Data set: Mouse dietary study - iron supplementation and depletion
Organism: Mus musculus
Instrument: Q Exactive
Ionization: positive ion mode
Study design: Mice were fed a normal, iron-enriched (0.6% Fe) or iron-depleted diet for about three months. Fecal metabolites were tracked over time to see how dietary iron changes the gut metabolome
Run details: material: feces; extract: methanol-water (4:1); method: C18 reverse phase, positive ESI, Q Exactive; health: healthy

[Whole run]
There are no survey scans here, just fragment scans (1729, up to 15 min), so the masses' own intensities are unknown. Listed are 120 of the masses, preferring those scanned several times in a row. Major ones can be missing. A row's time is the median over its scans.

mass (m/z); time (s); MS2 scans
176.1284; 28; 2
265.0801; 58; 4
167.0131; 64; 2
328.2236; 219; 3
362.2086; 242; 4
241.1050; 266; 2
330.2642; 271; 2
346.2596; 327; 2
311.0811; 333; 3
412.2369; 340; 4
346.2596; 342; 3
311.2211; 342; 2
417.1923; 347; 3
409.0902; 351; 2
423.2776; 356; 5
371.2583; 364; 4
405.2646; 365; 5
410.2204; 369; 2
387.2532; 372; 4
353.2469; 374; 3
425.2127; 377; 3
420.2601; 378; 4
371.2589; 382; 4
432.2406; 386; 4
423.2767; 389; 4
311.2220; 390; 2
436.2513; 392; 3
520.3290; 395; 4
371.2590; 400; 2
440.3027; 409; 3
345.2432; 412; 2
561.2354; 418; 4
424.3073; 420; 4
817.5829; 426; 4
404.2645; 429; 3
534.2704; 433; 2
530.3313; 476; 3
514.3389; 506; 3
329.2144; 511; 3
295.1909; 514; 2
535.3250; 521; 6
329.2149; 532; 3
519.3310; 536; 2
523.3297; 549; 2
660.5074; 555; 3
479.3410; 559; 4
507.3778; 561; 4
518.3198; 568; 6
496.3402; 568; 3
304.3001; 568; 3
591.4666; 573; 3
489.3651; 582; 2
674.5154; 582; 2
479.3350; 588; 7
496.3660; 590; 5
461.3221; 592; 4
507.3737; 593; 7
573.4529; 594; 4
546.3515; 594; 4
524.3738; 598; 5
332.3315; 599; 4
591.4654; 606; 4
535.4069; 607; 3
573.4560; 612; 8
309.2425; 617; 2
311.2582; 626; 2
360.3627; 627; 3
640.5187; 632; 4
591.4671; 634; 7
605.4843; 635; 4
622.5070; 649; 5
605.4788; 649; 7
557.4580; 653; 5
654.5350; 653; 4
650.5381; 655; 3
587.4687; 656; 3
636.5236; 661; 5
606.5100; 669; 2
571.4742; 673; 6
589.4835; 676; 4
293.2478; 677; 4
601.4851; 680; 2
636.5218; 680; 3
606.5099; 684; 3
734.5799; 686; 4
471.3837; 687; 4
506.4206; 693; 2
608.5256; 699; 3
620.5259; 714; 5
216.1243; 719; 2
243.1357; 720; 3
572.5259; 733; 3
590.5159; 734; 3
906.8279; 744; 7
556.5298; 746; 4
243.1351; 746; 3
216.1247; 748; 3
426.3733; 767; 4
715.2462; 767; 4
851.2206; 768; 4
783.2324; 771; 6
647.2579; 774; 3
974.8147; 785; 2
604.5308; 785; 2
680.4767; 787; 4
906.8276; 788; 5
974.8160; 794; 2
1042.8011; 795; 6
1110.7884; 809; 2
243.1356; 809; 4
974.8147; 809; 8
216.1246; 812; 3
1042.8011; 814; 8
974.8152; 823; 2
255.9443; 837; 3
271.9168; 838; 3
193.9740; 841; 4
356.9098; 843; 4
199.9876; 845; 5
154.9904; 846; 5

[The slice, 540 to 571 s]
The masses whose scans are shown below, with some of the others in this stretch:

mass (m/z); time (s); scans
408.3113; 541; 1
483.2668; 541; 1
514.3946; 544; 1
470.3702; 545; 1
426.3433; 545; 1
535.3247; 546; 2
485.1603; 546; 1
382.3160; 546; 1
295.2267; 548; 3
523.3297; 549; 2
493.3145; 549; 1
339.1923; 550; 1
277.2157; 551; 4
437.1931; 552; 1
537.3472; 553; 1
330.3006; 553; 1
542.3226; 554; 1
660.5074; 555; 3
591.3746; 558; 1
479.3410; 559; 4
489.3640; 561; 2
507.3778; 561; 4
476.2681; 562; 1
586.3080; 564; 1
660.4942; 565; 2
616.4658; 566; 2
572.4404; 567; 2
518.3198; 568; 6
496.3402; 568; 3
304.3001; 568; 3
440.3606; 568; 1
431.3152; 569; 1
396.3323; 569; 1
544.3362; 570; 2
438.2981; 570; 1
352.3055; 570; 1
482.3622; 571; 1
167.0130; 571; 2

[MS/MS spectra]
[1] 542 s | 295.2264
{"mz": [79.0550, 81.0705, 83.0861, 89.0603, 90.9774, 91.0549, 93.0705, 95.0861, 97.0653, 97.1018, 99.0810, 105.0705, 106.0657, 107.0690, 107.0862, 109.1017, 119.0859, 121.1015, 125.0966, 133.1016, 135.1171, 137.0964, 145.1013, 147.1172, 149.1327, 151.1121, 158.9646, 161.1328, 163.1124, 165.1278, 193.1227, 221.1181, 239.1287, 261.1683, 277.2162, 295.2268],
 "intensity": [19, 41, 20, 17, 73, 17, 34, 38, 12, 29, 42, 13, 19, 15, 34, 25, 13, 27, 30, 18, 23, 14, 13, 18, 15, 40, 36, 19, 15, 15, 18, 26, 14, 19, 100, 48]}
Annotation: Ion formula C18H31O3+; adduct and structure open.
Fragment ions:
  m/z 79.0550 C6H7+
  m/z 81.0705 C6H9+
  m/z 83.0861 C6H11+
  m/z 91.0549 C7H7+
  m/z 93.0705 C7H9+
  m/z 95.0861 C7H11+
  m/z 97.0653 C6H9O+
  m/z 97.1018 C7H13+
  m/z 99.0810 C6H11O+
  m/z 105.0705 C8H9+
  m/z 107.0862 C8H11+
  m/z 109.1017 C8H13+
  m/z 119.0859 C9H11+
  m/z 121.1015 C9H13+
  m/z 125.0966 C8H13O+
  m/z 133.1016 C10H13+
  m/z 135.1171 C10H15+
  m/z 137.0964 C9H13O+
  m/z 145.1013 C11H13+
  m/z 147.1172 C11H15+
  m/z 149.1327 C11H17+
  m/z 151.1121 C10H15O+
  m/z 161.1328 C12H17+
  m/z 163.1124 C11H15O+
  m/z 165.1278 C11H17O+
  m/z 193.1227 C12H17O2+
  m/z 277.2162 C18H29O2+ (loss of H2O)
  m/z 295.2268 precursor

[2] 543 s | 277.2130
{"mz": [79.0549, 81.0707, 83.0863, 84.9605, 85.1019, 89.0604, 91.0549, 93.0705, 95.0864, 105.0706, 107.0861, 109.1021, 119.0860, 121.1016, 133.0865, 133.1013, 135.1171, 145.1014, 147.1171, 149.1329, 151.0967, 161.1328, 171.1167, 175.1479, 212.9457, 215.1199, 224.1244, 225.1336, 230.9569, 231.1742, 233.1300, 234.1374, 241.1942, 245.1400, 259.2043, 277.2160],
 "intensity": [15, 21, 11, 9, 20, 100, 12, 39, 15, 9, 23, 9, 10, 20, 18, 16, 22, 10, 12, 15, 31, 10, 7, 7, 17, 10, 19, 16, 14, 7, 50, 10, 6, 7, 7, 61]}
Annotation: Fragments with one fitting formula: 133.0865 C6H13O3+, 109.1021 C8H13+, 95.0864 C7H11+, 89.0604 C4H9O2+, 85.1019 C6H13+, 83.0863 C6H11+, 81.0707 C6H9+. Commonly read as 133.0865 (polyethylene glycol unit), 89.0604 (polyethylene glycol unit), though other structures fit. No confident formula. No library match.

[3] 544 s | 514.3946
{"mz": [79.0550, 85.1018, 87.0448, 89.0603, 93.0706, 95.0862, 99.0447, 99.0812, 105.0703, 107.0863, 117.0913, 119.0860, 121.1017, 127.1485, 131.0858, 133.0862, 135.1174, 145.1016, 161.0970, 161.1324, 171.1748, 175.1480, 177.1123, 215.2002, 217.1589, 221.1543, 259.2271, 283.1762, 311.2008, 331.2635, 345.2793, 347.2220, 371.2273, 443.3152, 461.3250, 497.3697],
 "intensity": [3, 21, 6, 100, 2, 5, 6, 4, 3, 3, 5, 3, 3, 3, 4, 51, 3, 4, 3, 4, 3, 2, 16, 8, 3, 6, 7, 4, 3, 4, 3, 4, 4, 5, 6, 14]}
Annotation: [M+NH4]+ of C25H52O9; best candidate, uncertain: CCCCCCCCCOCCOCCOCCOCCOCCOCCOCCOCCO. Likely class: Organooxygen compounds.
Structure candidates for C25H52O9 [M+NH4]+, most likely first:
  CCCCCCCCCOCCOCCOCCOCCOCCOCCOCCOCCO 0.61
  other 0.39
Fragment ions:
  m/z 85.1018 C6H13+
  m/z 87.0448 C4H7O2+
  m/z 89.0603 C4H9O2+
  m/z 95.0862 C7H11+
  m/z 99.0447 C5H7O2+
  m/z 99.0812 C6H11O+
  m/z 117.0913 C6H13O2+
  m/z 131.0858 C10H11+
  m/z 133.0862 C6H13O3+
  m/z 177.1123 C8H17O4+
  m/z 215.2002 C13H27O2+
  m/z 221.1543 C14H21O2+
  m/z 259.2271 C15H31O3+
  m/z 371.2273 C16H35O9+
  m/z 497.3697 C25H53O9+ (loss of NH3)

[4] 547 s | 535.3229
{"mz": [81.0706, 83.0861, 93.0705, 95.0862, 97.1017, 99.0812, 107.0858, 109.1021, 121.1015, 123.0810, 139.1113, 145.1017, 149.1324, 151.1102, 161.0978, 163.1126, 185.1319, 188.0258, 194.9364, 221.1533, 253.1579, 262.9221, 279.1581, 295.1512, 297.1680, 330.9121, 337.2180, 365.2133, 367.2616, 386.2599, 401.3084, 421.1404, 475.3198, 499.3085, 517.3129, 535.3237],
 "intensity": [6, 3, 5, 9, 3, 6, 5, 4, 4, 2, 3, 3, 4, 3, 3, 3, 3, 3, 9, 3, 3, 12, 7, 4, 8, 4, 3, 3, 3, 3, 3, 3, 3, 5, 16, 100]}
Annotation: Comes out with scan 3, and the two masses fit one molecule, C25H52O9, as [M+NH4]+ there and [M+K]+ here. From this scan alone: Likely formula C28H48O8 ([M+Na]+, ion C28H48NaO8+). This scan alone may not settle the call.
Fragment ions:
  m/z 81.0706 C6H9+
  m/z 83.0861 C6H11+
  m/z 93.0705 C7H9+
  m/z 95.0862 C7H11+
  m/z 97.1017 C7H13+
  m/z 99.0812 C6H11O+
  m/z 107.0858 C8H11+
  m/z 109.1021 C8H13+
  m/z 121.1015 C9H13+
  m/z 123.0810 C8H11O+
  m/z 139.1113 C9H15O+
  m/z 145.1017 C11H13+
  m/z 149.1324 C11H17+
  m/z 151.1102 C8H16NaO+
  m/z 163.1126 C11H15O+
  m/z 221.1533 C14H21O2+
  m/z 253.1579 C16H22NaO+
  m/z 279.1581 C14H24NaO4+
  m/z 295.1512 C14H24NaO5+
  m/z 297.1680 C14H26NaO5+
  m/z 367.2616 C23H36NaO2+
  m/z 517.3129 C28H46NaO7+ (loss of H2O)
  m/z 535.3237 precursor

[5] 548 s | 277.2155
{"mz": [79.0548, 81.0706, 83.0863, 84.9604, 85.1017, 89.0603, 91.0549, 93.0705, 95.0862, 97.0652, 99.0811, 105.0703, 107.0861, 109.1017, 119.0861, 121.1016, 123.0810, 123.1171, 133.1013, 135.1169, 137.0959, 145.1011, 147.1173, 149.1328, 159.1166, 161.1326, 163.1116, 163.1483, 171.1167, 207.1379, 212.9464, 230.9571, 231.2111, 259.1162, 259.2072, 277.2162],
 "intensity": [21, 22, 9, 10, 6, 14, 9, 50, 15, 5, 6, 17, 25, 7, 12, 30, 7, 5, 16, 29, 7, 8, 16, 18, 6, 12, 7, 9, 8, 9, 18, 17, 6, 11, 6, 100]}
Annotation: Ion formula C18H29O2+; adduct and structure open.
Fragment ions:
  m/z 79.0548 C6H7+
  m/z 81.0706 C6H9+
  m/z 83.0863 C6H11+
  m/z 85.1017 C6H13+
  m/z 91.0549 C7H7+
  m/z 93.0705 C7H9+
  m/z 95.0862 C7H11+
  m/z 97.0652 C6H9O+
  m/z 99.0811 C6H11O+
  m/z 105.0703 C8H9+
  m/z 107.0861 C8H11+
  m/z 109.1017 C8H13+
  m/z 119.0861 C9H11+
  m/z 121.1016 C9H13+
  m/z 123.0810 C8H11O+
  m/z 123.1171 C9H15+
  m/z 133.1013 C10H13+
  m/z 135.1169 C10H15+
  m/z 137.0959 C9H13O+
  m/z 145.1011 C11H13+
  m/z 147.1173 C11H15+
  m/z 149.1328 C11H17+
  m/z 159.1166 C12H15+
  m/z 161.1326 C12H17+
  m/z 163.1116 C11H15O+
  m/z 163.1483 C12H19+
  m/z 207.1379 C13H19O2+ (loss of C5H10)
  m/z 231.2111 C17H27+ (loss of CH2O2)
  m/z 259.2072 C18H27O+ (loss of H2O)
  m/z 277.2162 precursor

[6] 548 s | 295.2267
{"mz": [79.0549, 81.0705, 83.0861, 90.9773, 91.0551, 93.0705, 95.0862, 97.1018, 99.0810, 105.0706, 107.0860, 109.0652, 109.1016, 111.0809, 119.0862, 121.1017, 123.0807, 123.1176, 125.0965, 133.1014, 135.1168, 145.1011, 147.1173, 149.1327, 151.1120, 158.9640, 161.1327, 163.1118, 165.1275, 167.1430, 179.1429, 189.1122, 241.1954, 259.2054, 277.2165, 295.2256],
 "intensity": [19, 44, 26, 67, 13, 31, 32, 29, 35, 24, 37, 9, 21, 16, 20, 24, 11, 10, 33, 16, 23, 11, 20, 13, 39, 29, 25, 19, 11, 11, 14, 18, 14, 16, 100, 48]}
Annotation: Ion formula C18H31O3+; adduct and structure open.
Fragment ions:
  m/z 79.0549 C6H7+
  m/z 81.0705 C6H9+
  m/z 83.0861 C6H11+
  m/z 91.0551 C7H7+
  m/z 93.0705 C7H9+
  m/z 95.0862 C7H11+
  m/z 97.1018 C7H13+
  m/z 99.0810 C6H11O+
  m/z 105.0706 C8H9+
  m/z 107.0860 C8H11+
  m/z 109.0652 C7H9O+
  m/z 109.1016 C8H13+
  m/z 111.0809 C7H11O+
  m/z 119.0862 C9H11+
  m/z 121.1017 C9H13+
  m/z 123.0807 C8H11O+
  m/z 123.1176 C9H15+
  m/z 125.0965 C8H13O+
  m/z 133.1014 C10H13+
  m/z 135.1168 C10H15+
  m/z 145.1011 C11H13+
  m/z 147.1173 C11H15+
  m/z 149.1327 C11H17+
  m/z 151.1120 C10H15O+
  m/z 161.1327 C12H17+
  m/z 163.1118 C11H15O+
  m/z 165.1275 C11H17O+
  m/z 167.1430 C11H19O+
  m/z 179.1429 C12H19O+
  m/z 241.1954 C18H25+ (loss of 3 H2O)
  m/z 259.2054 C18H27O+ (loss of 2 H2O)
  m/z 277.2165 C18H29O2+ (loss of H2O)
  m/z 295.2256 precursor

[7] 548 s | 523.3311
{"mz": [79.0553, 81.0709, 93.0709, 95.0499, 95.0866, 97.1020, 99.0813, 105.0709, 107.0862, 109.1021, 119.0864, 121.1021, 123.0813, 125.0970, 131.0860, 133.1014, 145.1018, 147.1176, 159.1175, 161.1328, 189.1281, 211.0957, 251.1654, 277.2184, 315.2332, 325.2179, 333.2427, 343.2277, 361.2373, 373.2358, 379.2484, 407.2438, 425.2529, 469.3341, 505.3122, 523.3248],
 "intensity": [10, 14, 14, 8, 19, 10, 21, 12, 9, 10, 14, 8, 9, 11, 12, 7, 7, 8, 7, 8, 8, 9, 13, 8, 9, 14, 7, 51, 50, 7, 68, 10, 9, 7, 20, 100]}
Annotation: Fragments with one fitting formula: 161.1328 C12H17+, 159.1175 C12H15+, 147.1176 C11H15+, 145.1018 C11H13+, 133.1014 C10H13+, 131.0860 C10H11+, 125.0970 C8H13O+, 123.0813 C8H11O+, 121.1021 C9H13+, 119.0864 C9H11+, 109.1021 C8H13+, 107.0862 C8H11+, 105.0709 C8H9+, 99.0813 C6H11O+, 97.1020 C7H13+, 95.0866 C7H11+, 95.0499 C6H7O+, 93.0709 C7H9+, 81.0709 C6H9+. No confident formula. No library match.

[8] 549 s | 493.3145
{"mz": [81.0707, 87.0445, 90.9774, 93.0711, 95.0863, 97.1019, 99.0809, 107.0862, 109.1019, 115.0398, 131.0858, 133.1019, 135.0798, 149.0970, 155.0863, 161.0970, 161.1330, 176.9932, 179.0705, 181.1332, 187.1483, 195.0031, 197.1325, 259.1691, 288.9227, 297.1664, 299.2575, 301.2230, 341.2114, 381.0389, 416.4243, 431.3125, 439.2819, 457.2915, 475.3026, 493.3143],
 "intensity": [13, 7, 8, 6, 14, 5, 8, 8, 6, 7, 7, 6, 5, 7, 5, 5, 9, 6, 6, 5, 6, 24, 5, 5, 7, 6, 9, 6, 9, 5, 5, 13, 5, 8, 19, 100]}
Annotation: Fragments with one fitting formula: 161.1330 C12H17+, 155.0863 C12H11+, 149.0970 C10H13O+, 133.1019 C10H13+, 131.0858 C10H11+, 115.0398 C5H7O3+, 109.1019 C8H13+, 107.0862 C8H11+, 99.0809 C6H11O+, 97.1019 C7H13+, 95.0863 C7H11+, 87.0445 C4H7O2+, 81.0707 C6H9+. No confident formula. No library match.

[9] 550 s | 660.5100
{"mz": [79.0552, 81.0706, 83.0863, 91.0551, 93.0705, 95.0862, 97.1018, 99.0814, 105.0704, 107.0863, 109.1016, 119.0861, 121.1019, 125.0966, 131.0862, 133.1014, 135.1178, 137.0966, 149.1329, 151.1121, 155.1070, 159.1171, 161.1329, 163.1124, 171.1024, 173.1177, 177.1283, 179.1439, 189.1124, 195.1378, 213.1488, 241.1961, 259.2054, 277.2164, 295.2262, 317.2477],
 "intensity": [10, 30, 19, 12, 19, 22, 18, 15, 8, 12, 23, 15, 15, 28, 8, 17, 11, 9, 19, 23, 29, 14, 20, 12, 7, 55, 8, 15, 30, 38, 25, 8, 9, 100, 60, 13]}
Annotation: Fragments with one fitting formula: 171.1024 C9H15O3+, 163.1124 C11H15O+, 161.1329 C12H17+, 159.1171 C12H15+, 151.1121 C10H15O+, 149.1329 C11H17+, 137.0966 C9H13O+, 135.1178 C10H15+, 133.1014 C10H13+, 131.0862 C10H11+, 125.0966 C8H13O+, 121.1019 C9H13+, 119.0861 C9H11+, 109.1016 C8H13+, 107.0863 C8H11+, 105.0704 C8H9+, 99.0814 C6H11O+, 97.1018 C7H13+, 95.0862 C7H11+, 93.0705 C7H9+, 91.0551 C7H7+, 83.0863 C6H11+, 81.0706 C6H9+, 79.0552 C6H7+. Formula candidates: C42H66N3O3+ 0.18. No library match.

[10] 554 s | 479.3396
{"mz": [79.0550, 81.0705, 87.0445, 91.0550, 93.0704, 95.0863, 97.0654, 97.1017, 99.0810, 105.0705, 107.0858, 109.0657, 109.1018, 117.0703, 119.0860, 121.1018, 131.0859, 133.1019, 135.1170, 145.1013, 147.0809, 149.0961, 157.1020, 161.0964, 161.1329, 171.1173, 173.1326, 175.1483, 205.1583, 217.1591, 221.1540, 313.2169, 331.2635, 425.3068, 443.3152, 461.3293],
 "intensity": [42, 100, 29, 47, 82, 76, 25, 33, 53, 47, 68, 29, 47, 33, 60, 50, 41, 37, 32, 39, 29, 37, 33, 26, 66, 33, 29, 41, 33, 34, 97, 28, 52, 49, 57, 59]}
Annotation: Likely formula C28H46O6 ([M+H]+, ion C28H47O6+).
Fragment ions:
  m/z 79.0550 C6H7+
  m/z 81.0705 C6H9+
  m/z 87.0445 C4H7O2+
  m/z 91.0550 C7H7+
  m/z 93.0704 C7H9+
  m/z 95.0863 C7H11+
  m/z 97.0654 C6H9O+
  m/z 97.1017 C7H13+
  m/z 99.0810 C6H11O+
  m/z 105.0705 C8H9+
  m/z 107.0858 C8H11+
  m/z 109.0657 C7H9O+
  m/z 109.1018 C8H13+
  m/z 117.0703 C9H9+
  m/z 119.0860 C9H11+
  m/z 121.1018 C9H13+
  m/z 131.0859 C10H11+
  m/z 133.1019 C10H13+
  m/z 135.1170 C10H15+
  m/z 145.1013 C11H13+
  m/z 147.0809 C10H11O+
  m/z 149.0961 C10H13O+
  m/z 157.1020 C12H13+
  m/z 161.0964 C11H13O+
  m/z 161.1329 C12H17+
  m/z 171.1173 C13H15+
  m/z 173.1326 C13H17+
  m/z 175.1483 C13H19+
  m/z 205.1583 C14H21O+
  m/z 217.1591 C15H21O+
  m/z 221.1540 C14H21O2+
  m/z 331.2635 C22H35O2+
  m/z 425.3068 C28H41O3+ (loss of 3 H2O)
  m/z 443.3152 C28H43O4+ (loss of 2 H2O)
  m/z 461.3293 C28H45O5+ (loss of H2O)

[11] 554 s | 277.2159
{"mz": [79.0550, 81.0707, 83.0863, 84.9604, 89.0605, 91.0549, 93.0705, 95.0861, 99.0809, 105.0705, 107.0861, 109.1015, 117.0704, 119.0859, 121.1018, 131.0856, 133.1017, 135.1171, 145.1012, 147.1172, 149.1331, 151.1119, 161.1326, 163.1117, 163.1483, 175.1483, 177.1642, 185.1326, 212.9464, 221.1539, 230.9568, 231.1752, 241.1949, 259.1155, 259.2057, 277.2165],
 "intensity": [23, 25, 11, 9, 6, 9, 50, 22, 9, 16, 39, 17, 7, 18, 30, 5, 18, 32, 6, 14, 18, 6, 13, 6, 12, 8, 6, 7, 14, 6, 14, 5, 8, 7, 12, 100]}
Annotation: Ion formula C18H29O2+; adduct and structure open.
Fragment ions:
  m/z 79.0550 C6H7+
  m/z 81.0707 C6H9+
  m/z 83.0863 C6H11+
  m/z 91.0549 C7H7+
  m/z 93.0705 C7H9+
  m/z 95.0861 C7H11+
  m/z 99.0809 C6H11O+
  m/z 105.0705 C8H9+
  m/z 107.0861 C8H11+
  m/z 109.1015 C8H13+
  m/z 117.0704 C9H9+
  m/z 119.0859 C9H11+
  m/z 121.1018 C9H13+
  m/z 131.0856 C10H11+
  m/z 133.1017 C10H13+
  m/z 135.1171 C10H15+
  m/z 145.1012 C11H13+
  m/z 147.1172 C11H15+
  m/z 149.1331 C11H17+
  m/z 151.1119 C10H15O+
  m/z 161.1326 C12H17+
  m/z 163.1117 C11H15O+
  m/z 163.1483 C12H19+
  m/z 175.1483 C13H19+
  m/z 177.1642 C13H21+
  m/z 221.1539 C14H21O2+ (loss of C4H8)
  m/z 231.1752 C16H23O+ (loss of C2H6O)
  m/z 241.1949 C18H25+ (loss of 2 H2O)
  m/z 259.2057 C18H27O+ (loss of H2O)
  m/z 277.2165 precursor

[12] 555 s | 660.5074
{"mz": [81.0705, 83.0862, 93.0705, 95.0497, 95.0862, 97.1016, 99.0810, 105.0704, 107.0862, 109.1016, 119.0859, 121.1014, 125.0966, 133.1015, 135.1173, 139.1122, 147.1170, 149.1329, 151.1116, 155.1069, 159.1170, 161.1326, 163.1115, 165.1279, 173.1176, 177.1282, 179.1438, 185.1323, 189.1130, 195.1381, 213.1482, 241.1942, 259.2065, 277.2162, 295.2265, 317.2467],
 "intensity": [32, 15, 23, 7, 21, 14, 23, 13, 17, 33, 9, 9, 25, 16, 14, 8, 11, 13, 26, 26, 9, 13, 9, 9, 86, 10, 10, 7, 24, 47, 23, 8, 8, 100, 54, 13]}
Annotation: Fragments with one fitting formula: 165.1279 C11H17O+, 161.1326 C12H17+, 159.1170 C12H15+, 149.1329 C11H17+, 147.1170 C11H15+, 139.1122 C9H15O+, 135.1173 C10H15+, 133.1015 C10H13+, 125.0966 C8H13O+, 121.1014 C9H13+, 119.0859 C9H11+, 109.1016 C8H13+, 107.0862 C8H11+, 105.0704 C8H9+, 99.0810 C6H11O+, 97.1016 C7H13+, 95.0862 C7H11+, 95.0497 C6H7O+, 93.0705 C7H9+, 83.0862 C6H11+, 81.0705 C6H9+. Formula candidates: C36H70NO9+ 0.22. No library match.

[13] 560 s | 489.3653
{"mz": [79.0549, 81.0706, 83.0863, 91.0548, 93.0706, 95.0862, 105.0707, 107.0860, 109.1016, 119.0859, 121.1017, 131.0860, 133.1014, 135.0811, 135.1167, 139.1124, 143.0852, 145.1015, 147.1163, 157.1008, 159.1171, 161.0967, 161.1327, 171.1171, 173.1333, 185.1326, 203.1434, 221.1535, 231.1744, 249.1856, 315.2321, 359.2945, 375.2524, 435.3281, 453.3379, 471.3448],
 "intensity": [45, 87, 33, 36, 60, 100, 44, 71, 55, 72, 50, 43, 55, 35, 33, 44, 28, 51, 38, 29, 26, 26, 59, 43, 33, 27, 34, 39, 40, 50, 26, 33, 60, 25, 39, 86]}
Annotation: Fragments with one fitting formula: 173.1333 C13H17+, 171.1171 C13H15+, 161.1327 C12H17+, 159.1171 C12H15+, 145.1015 C11H13+, 139.1124 C9H15O+, 135.1167 C10H15+, 135.0811 C9H11O+, 133.1014 C10H13+, 131.0860 C10H11+, 121.1017 C9H13+, 119.0859 C9H11+, 109.1016 C8H13+, 107.0860 C8H11+, 105.0707 C8H9+, 95.0862 C7H11+, 93.0706 C7H9+, 91.0548 C7H7+, 83.0863 C6H11+, 81.0706 C6H9+, 79.0549 C6H7+. Commonly read as 91.0548 (benzyl or tropylium), though other structures fit. No confident formula. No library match.

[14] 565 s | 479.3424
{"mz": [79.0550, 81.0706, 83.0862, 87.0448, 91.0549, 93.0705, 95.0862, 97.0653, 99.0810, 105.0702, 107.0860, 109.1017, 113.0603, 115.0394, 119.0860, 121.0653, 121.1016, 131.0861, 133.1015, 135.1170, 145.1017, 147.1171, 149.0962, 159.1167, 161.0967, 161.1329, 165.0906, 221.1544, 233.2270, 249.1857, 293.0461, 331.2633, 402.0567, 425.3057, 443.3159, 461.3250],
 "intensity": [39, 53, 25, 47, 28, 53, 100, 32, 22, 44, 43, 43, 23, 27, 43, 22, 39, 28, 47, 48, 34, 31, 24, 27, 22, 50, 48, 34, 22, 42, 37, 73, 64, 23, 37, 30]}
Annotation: Fragments with one fitting formula: 161.1329 C12H17+, 159.1167 C12H15+, 147.1171 C11H15+, 145.1017 C11H13+, 135.1170 C10H15+, 133.1015 C10H13+, 131.0861 C10H11+, 121.1016 C9H13+, 121.0653 C8H9O+, 119.0860 C9H11+, 115.0394 C5H7O3+, 113.0603 C6H9O2+, 109.1017 C8H13+, 107.0860 C8H11+, 105.0702 C8H9+, 99.0810 C6H11O+, 97.0653 C6H9O+, 95.0862 C7H11+, 93.0705 C7H9+, 91.0549 C7H7+, 87.0448 C4H7O2+, 83.0862 C6H11+, 81.0706 C6H9+, 79.0550 C6H7+. Commonly read as 91.0549 (benzyl or tropylium), though other structures fit. No confident formula. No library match.

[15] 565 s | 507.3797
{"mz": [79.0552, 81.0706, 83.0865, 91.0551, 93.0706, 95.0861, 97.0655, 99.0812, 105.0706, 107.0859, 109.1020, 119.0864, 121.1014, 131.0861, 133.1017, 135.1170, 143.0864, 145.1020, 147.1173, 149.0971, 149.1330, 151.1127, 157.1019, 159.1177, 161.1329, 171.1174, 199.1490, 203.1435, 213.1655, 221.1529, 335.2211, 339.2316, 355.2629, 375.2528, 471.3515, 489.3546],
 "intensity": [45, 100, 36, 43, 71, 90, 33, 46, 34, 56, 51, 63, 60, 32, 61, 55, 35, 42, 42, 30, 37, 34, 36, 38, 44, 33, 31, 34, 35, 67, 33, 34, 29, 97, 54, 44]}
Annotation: Formula candidates: C29H51N2O5+ 0.64. Under C29H51N2O5+: assigned product ions: 375.2528 C23H35O4+, 335.2211 C20H31O4+, 203.1435 C14H19O+, 199.1490 C15H19+, 171.1174 C13H15+, 161.1329 C12H17+, 159.1177 C12H15+, 157.1019 C12H13+, 151.1127 C10H15O+, 149.1330 C11H17+, 149.0971 C10H13O+, 147.1173 C11H15+, 145.1020 C11H13+, 143.0864 C11H11+, 135.1170 C10H15+, 133.1017 C10H13+, 131.0861 C10H11+, 121.1014 C9H13+, 119.0864 C9H11+, 109.1020 C8H13+, 107.0859 C8H11+, 105.0706 C8H9+, 99.0812 C6H11O+, 97.0655 C6H9O+, 95.0861 C7H11+, 93.0706 C7H9+, 91.0551 C7H7+, 83.0865 C6H11+, 81.0706 C6H9+, 79.0552 C6H7+. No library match.

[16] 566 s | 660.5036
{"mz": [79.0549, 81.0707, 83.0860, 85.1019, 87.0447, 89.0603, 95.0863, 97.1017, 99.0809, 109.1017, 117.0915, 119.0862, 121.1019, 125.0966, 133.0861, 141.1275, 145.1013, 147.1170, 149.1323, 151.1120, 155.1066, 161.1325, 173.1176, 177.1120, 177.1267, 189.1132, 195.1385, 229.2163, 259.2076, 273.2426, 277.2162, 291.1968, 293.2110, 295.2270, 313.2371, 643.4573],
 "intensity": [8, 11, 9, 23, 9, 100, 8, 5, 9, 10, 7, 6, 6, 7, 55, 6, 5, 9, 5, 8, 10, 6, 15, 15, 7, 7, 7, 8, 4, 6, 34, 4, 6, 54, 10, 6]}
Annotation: Fragments with one fitting formula: 161.1325 C12H17+, 147.1170 C11H15+, 125.0966 C8H13O+, 121.1019 C9H13+, 119.0862 C9H11+, 117.0915 C6H13O2+, 109.1017 C8H13+, 99.0809 C6H11O+, 97.1017 C7H13+, 95.0863 C7H11+, 89.0603 C4H9O2+, 87.0447 C4H7O2+, 85.1019 C6H13+, 83.0860 C6H11+, 81.0707 C6H9+, 79.0549 C6H7+. Commonly read as 89.0603 (polyethylene glycol unit), though other structures fit. Formula candidates: C36H70NO9+ 0.41. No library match.

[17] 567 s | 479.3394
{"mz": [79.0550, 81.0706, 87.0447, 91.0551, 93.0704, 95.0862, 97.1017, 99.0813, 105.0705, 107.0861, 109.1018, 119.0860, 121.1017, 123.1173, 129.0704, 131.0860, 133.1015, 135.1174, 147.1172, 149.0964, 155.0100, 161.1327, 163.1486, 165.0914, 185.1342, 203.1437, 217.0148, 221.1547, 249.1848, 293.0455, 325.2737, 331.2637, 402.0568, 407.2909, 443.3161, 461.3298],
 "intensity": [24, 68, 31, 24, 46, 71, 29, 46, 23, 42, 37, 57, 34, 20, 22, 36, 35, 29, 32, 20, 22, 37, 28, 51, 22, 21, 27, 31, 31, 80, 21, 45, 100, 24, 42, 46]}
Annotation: Losses from the precursor: H2O to 461.3298. Fragments with one fitting formula: 163.1486 C12H19+, 161.1327 C12H17+, 149.0964 C10H13O+, 147.1172 C11H15+, 135.1174 C10H15+, 133.1015 C10H13+, 131.0860 C10H11+, 129.0704 C10H9+, 123.1173 C9H15+, 121.1017 C9H13+, 119.0860 C9H11+, 109.1018 C8H13+, 107.0861 C8H11+, 105.0705 C8H9+, 99.0813 C6H11O+, 97.1017 C7H13+, 95.0862 C7H11+, 93.0704 C7H9+, 91.0551 C7H7+, 87.0447 C4H7O2+, 81.0706 C6H9+, 79.0550 C6H7+. Commonly read as 91.0551 (benzyl or tropylium), though other structures fit. No confident formula. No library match.

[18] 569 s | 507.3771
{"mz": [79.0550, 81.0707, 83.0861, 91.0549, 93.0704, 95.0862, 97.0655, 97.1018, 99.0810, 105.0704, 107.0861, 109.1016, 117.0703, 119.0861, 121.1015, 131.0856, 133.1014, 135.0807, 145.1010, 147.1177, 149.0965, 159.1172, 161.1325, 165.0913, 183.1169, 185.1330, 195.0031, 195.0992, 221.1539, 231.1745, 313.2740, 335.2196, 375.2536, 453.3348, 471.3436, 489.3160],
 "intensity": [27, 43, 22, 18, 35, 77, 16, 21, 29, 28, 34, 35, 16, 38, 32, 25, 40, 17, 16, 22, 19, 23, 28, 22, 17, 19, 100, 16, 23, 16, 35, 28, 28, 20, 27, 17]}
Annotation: Fragments with one fitting formula: 161.1325 C12H17+, 159.1172 C12H15+, 149.0965 C10H13O+, 147.1177 C11H15+, 145.1010 C11H13+, 133.1014 C10H13+, 131.0856 C10H11+, 121.1015 C9H13+, 119.0861 C9H11+, 117.0703 C9H9+, 109.1016 C8H13+, 107.0861 C8H11+, 105.0704 C8H9+, 99.0810 C6H11O+, 97.1018 C7H13+, 97.0655 C6H9O+, 95.0862 C7H11+, 93.0704 C7H9+, 91.0549 C7H7+, 83.0861 C6H11+, 81.0707 C6H9+, 79.0550 C6H7+. Commonly read as 91.0549 (benzyl or tropylium), though other structures fit. No confident formula. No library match.

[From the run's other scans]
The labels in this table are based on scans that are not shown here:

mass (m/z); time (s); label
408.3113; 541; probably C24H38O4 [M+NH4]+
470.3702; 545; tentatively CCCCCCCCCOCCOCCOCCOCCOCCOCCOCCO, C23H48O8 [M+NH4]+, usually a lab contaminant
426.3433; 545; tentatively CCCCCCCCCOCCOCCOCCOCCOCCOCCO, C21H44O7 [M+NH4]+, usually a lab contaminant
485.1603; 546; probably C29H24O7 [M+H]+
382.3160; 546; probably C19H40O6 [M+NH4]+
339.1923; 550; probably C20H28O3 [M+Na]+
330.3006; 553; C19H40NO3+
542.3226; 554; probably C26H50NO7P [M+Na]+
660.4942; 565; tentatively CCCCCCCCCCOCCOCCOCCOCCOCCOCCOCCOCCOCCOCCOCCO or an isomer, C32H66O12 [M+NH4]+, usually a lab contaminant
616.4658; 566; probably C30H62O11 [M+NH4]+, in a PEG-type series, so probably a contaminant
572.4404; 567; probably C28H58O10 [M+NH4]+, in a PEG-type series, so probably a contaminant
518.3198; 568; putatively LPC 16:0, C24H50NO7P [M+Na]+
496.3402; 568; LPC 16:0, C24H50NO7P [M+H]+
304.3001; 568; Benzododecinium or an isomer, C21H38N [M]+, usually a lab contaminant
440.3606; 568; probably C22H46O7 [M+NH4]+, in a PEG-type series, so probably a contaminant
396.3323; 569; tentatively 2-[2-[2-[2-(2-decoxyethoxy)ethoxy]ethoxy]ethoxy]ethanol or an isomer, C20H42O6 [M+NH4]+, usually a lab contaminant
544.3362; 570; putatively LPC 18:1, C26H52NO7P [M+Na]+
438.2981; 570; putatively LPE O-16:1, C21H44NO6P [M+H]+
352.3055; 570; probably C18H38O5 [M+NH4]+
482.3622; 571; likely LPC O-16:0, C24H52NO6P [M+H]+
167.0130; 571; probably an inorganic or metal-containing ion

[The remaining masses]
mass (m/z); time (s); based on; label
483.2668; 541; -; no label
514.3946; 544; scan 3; tentatively CCCCCCCCCOCCOCCOCCOCCOCCOCCOCCOCCO, C25H52O9 [M+NH4]+, usually a lab contaminant
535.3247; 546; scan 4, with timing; probably C28H48O8 [M+Na]+, though it may just be [M+K]+ of the molecule that gives 514.3946 (tentatively CCCCCCCCCOCCOCCOCCOCCOCCOCCOCCOCCO), usually a lab contaminant
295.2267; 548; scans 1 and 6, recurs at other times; C18H31O3+ (perhaps background, or a peak's tail)
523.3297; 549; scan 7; no label
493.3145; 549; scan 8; no label
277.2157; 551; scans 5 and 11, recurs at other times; C18H29O2+ (perhaps background, or a peak's tail)
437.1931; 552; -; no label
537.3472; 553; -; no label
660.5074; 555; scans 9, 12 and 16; no label
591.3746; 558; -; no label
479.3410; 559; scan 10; probably C28H46O6 [M+H]+
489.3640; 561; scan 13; no label
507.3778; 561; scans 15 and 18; no label
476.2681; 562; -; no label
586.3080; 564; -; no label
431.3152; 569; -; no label